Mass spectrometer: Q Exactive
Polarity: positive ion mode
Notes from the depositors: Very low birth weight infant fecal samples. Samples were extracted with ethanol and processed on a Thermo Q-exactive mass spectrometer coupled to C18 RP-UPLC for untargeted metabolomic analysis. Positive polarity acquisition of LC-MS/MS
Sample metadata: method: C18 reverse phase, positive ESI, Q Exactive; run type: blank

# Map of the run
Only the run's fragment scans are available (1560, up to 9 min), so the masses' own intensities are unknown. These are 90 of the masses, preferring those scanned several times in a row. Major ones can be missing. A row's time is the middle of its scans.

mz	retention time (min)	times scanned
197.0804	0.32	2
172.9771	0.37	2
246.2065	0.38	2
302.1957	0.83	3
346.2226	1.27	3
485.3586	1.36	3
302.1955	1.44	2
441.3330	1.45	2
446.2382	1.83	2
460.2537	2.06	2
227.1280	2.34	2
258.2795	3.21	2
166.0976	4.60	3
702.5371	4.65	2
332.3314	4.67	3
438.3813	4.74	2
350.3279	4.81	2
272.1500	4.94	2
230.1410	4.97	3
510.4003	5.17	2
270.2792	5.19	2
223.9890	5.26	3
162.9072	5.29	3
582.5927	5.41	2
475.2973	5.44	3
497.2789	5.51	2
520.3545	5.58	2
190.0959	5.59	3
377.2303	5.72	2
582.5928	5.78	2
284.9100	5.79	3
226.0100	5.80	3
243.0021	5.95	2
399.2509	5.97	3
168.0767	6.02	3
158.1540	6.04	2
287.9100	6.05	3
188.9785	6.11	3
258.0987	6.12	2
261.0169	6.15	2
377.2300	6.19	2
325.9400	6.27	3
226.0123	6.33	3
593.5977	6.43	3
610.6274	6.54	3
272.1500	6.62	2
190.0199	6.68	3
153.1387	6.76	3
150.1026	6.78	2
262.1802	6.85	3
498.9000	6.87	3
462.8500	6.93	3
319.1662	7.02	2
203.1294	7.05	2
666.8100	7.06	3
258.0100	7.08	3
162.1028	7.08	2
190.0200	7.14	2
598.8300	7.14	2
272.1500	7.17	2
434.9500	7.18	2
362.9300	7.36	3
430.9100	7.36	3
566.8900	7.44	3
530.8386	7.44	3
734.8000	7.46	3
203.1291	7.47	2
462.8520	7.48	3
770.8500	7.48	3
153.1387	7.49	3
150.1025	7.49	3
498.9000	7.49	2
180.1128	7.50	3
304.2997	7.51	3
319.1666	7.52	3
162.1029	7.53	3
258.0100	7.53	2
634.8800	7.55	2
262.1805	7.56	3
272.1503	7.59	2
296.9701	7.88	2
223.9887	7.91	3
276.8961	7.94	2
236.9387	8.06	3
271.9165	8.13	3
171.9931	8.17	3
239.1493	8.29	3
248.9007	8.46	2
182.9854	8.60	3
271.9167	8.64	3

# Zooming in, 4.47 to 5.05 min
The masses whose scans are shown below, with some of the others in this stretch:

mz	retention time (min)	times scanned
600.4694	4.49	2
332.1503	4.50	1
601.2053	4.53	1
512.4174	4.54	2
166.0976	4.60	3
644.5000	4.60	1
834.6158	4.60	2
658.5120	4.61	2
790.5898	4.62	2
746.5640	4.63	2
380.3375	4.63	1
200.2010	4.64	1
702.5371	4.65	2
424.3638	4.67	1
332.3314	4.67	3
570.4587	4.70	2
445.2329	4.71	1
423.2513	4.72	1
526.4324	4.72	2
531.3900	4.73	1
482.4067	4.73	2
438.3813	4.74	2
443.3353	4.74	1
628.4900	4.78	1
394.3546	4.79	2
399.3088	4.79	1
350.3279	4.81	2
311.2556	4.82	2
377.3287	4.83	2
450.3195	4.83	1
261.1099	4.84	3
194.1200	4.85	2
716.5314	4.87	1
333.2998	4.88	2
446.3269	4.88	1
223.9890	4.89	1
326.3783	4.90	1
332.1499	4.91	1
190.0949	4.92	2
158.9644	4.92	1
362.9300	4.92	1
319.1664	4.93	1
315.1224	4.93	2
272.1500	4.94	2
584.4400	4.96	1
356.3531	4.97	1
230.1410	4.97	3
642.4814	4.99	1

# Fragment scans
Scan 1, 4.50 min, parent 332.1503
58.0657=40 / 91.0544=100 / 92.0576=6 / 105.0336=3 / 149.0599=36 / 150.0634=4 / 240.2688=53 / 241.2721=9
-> Assigned product ions: 149.0599 C9H9O2+, 91.0544 C7H7+. Composition C18H22NO5+; not identified further.

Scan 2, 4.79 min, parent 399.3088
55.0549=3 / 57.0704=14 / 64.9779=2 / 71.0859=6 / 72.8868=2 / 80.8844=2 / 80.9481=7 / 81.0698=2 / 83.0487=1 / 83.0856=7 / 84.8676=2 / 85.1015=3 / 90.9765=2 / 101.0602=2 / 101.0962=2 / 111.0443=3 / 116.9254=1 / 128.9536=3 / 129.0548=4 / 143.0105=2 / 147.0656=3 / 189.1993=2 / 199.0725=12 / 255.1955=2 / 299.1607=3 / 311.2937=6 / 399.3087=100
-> Ion C21H44NaO5+, likely [M+Na]+ of C21H44O5; structure open. Likely class: Organooxygen compounds. Another ion of the same compound would help confirm this.

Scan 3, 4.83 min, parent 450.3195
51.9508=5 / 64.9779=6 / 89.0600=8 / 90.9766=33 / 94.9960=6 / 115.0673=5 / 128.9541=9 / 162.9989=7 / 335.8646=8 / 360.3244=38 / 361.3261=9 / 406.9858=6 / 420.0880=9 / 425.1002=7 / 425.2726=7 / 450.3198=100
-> Tentative composition C24H45NNaO5+. This scan alone may not settle the call.

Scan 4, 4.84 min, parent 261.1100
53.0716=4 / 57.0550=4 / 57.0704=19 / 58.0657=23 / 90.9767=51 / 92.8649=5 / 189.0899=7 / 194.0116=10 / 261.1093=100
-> Tentative composition C13H18NaO4+. Another ion of the same compound would help confirm this.

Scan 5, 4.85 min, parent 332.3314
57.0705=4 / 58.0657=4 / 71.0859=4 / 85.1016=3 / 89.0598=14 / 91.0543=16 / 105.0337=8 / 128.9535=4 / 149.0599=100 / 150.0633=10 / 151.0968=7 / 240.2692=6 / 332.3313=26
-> Fragments: 240.2692 C16H34N+, 91.0543 C7H7+, 58.0657 C3H8N+, 57.0705 C4H9+. Composition C23H42N+; not identified further. Much of the strong signal is not assigned to this ion.

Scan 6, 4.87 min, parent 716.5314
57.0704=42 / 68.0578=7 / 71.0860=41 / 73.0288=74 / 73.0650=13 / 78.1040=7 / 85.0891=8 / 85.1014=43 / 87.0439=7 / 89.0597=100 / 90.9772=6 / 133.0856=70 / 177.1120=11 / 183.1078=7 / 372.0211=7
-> Small ions: 89.0597 C4H9O2+, 85.1014 C6H13+, 73.0288 C3H5O2+, 71.0860 C5H11+, 57.0704 C4H9+. Possible markers: 89.0597 (polyethylene glycol unit). Tentative formulas, best first: C39H74NO10+ 0.38.

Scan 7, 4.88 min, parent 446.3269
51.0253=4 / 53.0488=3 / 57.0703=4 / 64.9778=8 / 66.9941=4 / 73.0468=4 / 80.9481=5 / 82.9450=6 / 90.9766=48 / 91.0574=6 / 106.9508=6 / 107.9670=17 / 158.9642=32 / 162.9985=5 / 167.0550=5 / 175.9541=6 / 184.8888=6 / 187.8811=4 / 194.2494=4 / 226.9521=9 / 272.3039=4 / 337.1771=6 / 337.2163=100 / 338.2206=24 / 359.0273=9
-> Composition C27H44NO4+; not identified further. This scan alone may not settle the call. Much of the strong signal is not assigned to this ion.

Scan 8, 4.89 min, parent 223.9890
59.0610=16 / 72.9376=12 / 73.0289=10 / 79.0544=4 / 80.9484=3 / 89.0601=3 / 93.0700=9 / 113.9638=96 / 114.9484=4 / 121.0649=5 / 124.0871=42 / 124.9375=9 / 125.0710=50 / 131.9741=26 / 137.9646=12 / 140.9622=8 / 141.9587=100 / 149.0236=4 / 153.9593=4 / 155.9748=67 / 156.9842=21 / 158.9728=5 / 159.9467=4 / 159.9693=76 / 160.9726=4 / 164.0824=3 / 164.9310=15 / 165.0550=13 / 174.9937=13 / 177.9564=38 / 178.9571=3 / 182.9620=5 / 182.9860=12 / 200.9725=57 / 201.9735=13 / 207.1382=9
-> Reads as inorganic or metal-containing ion.

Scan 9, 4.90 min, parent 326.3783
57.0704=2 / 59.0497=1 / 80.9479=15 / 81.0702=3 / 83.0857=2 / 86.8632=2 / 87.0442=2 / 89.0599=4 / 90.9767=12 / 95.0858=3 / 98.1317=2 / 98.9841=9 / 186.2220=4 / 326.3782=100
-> Tentative composition C22H48N+. This scan alone may not settle the call.

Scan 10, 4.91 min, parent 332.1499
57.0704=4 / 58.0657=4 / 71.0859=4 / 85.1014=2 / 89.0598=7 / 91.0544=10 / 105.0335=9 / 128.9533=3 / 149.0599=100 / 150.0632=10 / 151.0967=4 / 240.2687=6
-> Assigned product ions: 149.0599 C9H9O2+, 105.0335 C7H5O+, 91.0544 C7H7+. Tentatively Diethylene glycol dibenzoate, O=C(OCCOCCOC(=O)c1ccccc1)c1ccccc1 (C18H18O5, [M+NH4]+).
Candidates for C18H18O5 [M+NH4]+, with the chance of each:
- 68% Diethylene glycol dibenzoate, O=C(OCCOCCOC(=O)c1ccccc1)c1ccccc1
- 32% something else

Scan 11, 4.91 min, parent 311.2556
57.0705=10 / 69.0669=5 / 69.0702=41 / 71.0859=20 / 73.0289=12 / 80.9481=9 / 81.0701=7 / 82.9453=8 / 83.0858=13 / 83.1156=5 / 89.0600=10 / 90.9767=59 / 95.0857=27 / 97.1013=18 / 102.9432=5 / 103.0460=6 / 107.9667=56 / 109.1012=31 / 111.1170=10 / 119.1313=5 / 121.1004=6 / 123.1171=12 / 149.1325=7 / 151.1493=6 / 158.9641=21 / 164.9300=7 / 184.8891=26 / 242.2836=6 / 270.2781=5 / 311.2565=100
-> Ion C17H36NaO3+, likely [M+Na]+ of C17H36O3; structure open. Another ion of the same compound would help confirm this.

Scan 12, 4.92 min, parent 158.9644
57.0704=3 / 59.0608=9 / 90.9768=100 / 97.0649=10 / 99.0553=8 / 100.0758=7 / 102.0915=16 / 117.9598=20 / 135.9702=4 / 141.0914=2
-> Not annotated.

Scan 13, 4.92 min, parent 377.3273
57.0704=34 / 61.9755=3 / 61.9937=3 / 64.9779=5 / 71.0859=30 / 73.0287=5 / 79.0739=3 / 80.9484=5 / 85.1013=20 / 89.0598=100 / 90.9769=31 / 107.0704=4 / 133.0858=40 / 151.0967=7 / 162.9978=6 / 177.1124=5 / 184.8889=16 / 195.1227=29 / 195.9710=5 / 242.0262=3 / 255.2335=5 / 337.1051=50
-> Appears at about the same time as scan 2, and together they fit one molecule, C21H44O5, as [M+Na]+ there and [M+H]+ here. [M+H]+ of C21H44O5; a weak lead is 2-[2-[2-(2-tridecoxyethoxy)ethoxy]ethoxy]ethanol, CCCCCCCCCCCCCOCCOCCOCCOCCO or something close to it.

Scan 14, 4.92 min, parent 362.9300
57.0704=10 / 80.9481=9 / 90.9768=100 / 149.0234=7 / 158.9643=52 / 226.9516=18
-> Reads as salt cluster ion.

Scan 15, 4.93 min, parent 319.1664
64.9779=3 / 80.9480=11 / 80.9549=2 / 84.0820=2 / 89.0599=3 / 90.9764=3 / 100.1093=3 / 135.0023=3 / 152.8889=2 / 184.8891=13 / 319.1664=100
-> Small ions: 89.0599 C4H9O2+, 84.0820 C5H10N+. Possible markers: 89.0599 (polyethylene glycol unit), 84.0820 (lysine or pipecolate immonium).

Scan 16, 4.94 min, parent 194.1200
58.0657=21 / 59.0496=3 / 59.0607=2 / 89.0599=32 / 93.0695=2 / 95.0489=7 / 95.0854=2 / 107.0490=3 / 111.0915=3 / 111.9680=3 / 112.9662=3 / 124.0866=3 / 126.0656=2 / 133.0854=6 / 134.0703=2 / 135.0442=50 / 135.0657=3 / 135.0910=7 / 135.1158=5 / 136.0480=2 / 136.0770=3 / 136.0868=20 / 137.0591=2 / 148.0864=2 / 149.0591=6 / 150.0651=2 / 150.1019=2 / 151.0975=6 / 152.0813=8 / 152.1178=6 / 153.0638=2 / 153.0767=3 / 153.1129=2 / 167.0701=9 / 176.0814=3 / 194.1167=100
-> Fragments: 149.0591 C9H9O2+, 135.1158 C10H15+, 135.0442 C8H7O2+, 107.0490 C7H7O+, 95.0489 C6H7O+, 58.0657 C3H8N+. Ion C11H16NO2+, likely [M+H]+ of C11H15NO2; structure open.

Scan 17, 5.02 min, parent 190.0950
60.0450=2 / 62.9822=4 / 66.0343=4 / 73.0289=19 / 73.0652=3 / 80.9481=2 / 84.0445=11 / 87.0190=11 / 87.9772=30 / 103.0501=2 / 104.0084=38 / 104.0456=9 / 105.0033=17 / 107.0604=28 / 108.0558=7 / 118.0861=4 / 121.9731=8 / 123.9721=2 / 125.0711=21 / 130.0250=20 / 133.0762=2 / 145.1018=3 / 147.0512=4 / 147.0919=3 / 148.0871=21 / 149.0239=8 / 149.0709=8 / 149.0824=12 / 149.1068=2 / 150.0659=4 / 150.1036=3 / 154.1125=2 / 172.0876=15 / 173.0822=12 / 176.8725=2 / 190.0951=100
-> Small ions: 118.0861 C5H12NO2+, 107.0604 C6H7N2+, 84.0445 C4H6NO+, 66.0343 C4H4N+, 60.0450 C2H6NO+. Possible markers: 84.0445 (glutamate or glutamine fragment).

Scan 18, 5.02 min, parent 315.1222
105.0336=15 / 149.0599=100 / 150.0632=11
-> Likely Diethylene glycol dibenzoate, O=C(OCCOCCOC(=O)c1ccccc1)c1ccccc1 (C18H18O5, [M+H]+).
Candidates for C18H18O5 [M+H]+, with the chance of each:
- 84% Diethylene glycol dibenzoate, O=C(OCCOCCOC(=O)c1ccccc1)c1ccccc1
- 16% something else

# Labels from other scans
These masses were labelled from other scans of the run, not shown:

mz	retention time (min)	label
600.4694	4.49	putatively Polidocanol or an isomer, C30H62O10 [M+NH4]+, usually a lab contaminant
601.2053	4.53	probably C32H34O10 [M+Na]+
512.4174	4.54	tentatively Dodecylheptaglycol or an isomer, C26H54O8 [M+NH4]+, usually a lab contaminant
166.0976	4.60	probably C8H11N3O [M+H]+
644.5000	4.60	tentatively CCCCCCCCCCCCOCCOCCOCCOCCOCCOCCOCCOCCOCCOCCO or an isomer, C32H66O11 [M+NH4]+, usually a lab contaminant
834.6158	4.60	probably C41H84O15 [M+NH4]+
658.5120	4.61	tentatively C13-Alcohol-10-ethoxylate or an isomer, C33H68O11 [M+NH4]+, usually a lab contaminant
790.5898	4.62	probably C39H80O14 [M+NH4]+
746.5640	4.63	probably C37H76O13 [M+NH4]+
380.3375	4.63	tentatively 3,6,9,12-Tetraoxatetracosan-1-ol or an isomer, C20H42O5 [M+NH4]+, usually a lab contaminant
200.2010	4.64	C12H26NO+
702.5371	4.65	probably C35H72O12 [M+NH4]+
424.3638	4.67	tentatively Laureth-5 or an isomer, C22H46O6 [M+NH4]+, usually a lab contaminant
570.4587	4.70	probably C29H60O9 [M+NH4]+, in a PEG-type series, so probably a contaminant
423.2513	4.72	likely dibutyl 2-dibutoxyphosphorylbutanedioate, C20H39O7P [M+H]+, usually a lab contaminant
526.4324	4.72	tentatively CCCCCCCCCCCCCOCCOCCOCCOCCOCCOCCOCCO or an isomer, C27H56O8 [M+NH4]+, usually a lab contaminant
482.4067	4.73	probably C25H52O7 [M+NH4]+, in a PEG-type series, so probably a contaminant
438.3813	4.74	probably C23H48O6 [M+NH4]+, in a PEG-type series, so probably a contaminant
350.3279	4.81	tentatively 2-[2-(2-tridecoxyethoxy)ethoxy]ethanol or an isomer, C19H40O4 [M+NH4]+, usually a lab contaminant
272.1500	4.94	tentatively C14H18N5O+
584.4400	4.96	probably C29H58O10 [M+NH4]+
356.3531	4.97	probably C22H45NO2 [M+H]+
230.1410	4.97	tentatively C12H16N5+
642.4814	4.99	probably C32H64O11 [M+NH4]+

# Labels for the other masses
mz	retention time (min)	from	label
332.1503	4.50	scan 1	C18H22NO5+
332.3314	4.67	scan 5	probably C23H42N+ (the spectrum may be mixed)
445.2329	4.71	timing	probably [M+Na]+ of the molecule that gives 423.2513 (likely dibutyl 2-dibutoxyphosphorylbutanedioate), usually a lab contaminant
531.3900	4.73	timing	probably [M+Na]+ of the molecule that gives 526.4324 (tentatively CCCCCCCCCCCCCOCCOCCOCCOCCOCCOCCOCCO or an isomer), usually a lab contaminant
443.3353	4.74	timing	probably [M+Na]+ of the molecule that gives 438.3813 (C23H48O6), in a PEG-type series, so probably a contaminant
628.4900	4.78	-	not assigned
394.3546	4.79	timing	probably [M+NH4]+ of the molecule that gives 377.3287 (C21H44O5), usually a lab contaminant
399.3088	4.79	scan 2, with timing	probably [M+Na]+ of the molecule that gives 377.3287 (C21H44O5), usually a lab contaminant
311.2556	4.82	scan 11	probably C17H36O3 [M+Na]+
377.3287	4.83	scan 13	tentatively 2-[2-[2-(2-tridecoxyethoxy)ethoxy]ethoxy]ethanol or an isomer, C21H44O5 [M+H]+, usually a lab contaminant
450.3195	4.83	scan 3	tentatively C24H45NNaO5+
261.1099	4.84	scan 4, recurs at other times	tentatively C13H18NaO4+ (perhaps background, or a peak's tail)
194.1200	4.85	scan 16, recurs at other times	probably C11H15NO2 [M+H]+ (perhaps background, or a peak's tail)
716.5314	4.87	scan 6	not assigned
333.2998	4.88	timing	probably [M+H]+ of the molecule that gives 350.3279 (tentatively 2-[2-(2-tridecoxyethoxy)ethoxy]ethanol or an isomer), usually a lab contaminant
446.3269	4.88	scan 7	probably C27H44NO4+ (the spectrum may be mixed)
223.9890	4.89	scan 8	probably an inorganic or metal-containing ion
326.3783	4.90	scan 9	tentatively C22H48N+
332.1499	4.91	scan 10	tentatively Diethylene glycol dibenzoate, C18H18O5 [M+NH4]+, usually a lab contaminant
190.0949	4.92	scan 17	not assigned
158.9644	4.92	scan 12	not assigned
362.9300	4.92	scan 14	probably a salt cluster ion
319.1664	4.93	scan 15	not assigned
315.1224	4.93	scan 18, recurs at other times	likely Diethylene glycol dibenzoate, C18H18O5 [M+H]+, usually a lab contaminant (perhaps background, or a peak's tail)

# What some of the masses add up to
- At 4.72 min, 2 masses probably come from one molecule, likely dibutyl 2-dibutoxyphosphorylbutanedioate (C20H39O7P), usually a lab contaminant: 423.2513 [M+H]+ and 445.2329 [M+Na]+.
- At 4.72 min, 2 masses probably come from one molecule, tentatively CCCCCCCCCCCCCOCCOCCOCCOCCOCCOCCOCCO or an isomer (C27H56O8), usually a lab contaminant: 526.4324 [M+NH4]+ and 531.3900 [M+Na]+.
- At 4.74 min, 2 masses probably come from one molecule, C23H48O6, in a PEG-type series, so probably a contaminant: 438.3813 [M+NH4]+ and 443.3353 [M+Na]+.
- At 4.81 min, 2 masses probably come from one molecule, tentatively 2-[2-(2-tridecoxyethoxy)ethoxy]ethanol or an isomer (C19H40O4), usually a lab contaminant: 350.3279 [M+NH4]+ and 333.2998 [M+H]+.
- At 4.83 min, 3 masses probably come from one molecule, tentatively 2-[2-[2-(2-tridecoxyethoxy)ethoxy]ethoxy]ethanol or an isomer (C21H44O5), usually a lab contaminant: 377.3287 [M+H]+, 399.3088 [M+Na]+ and 394.3546 [M+NH4]+.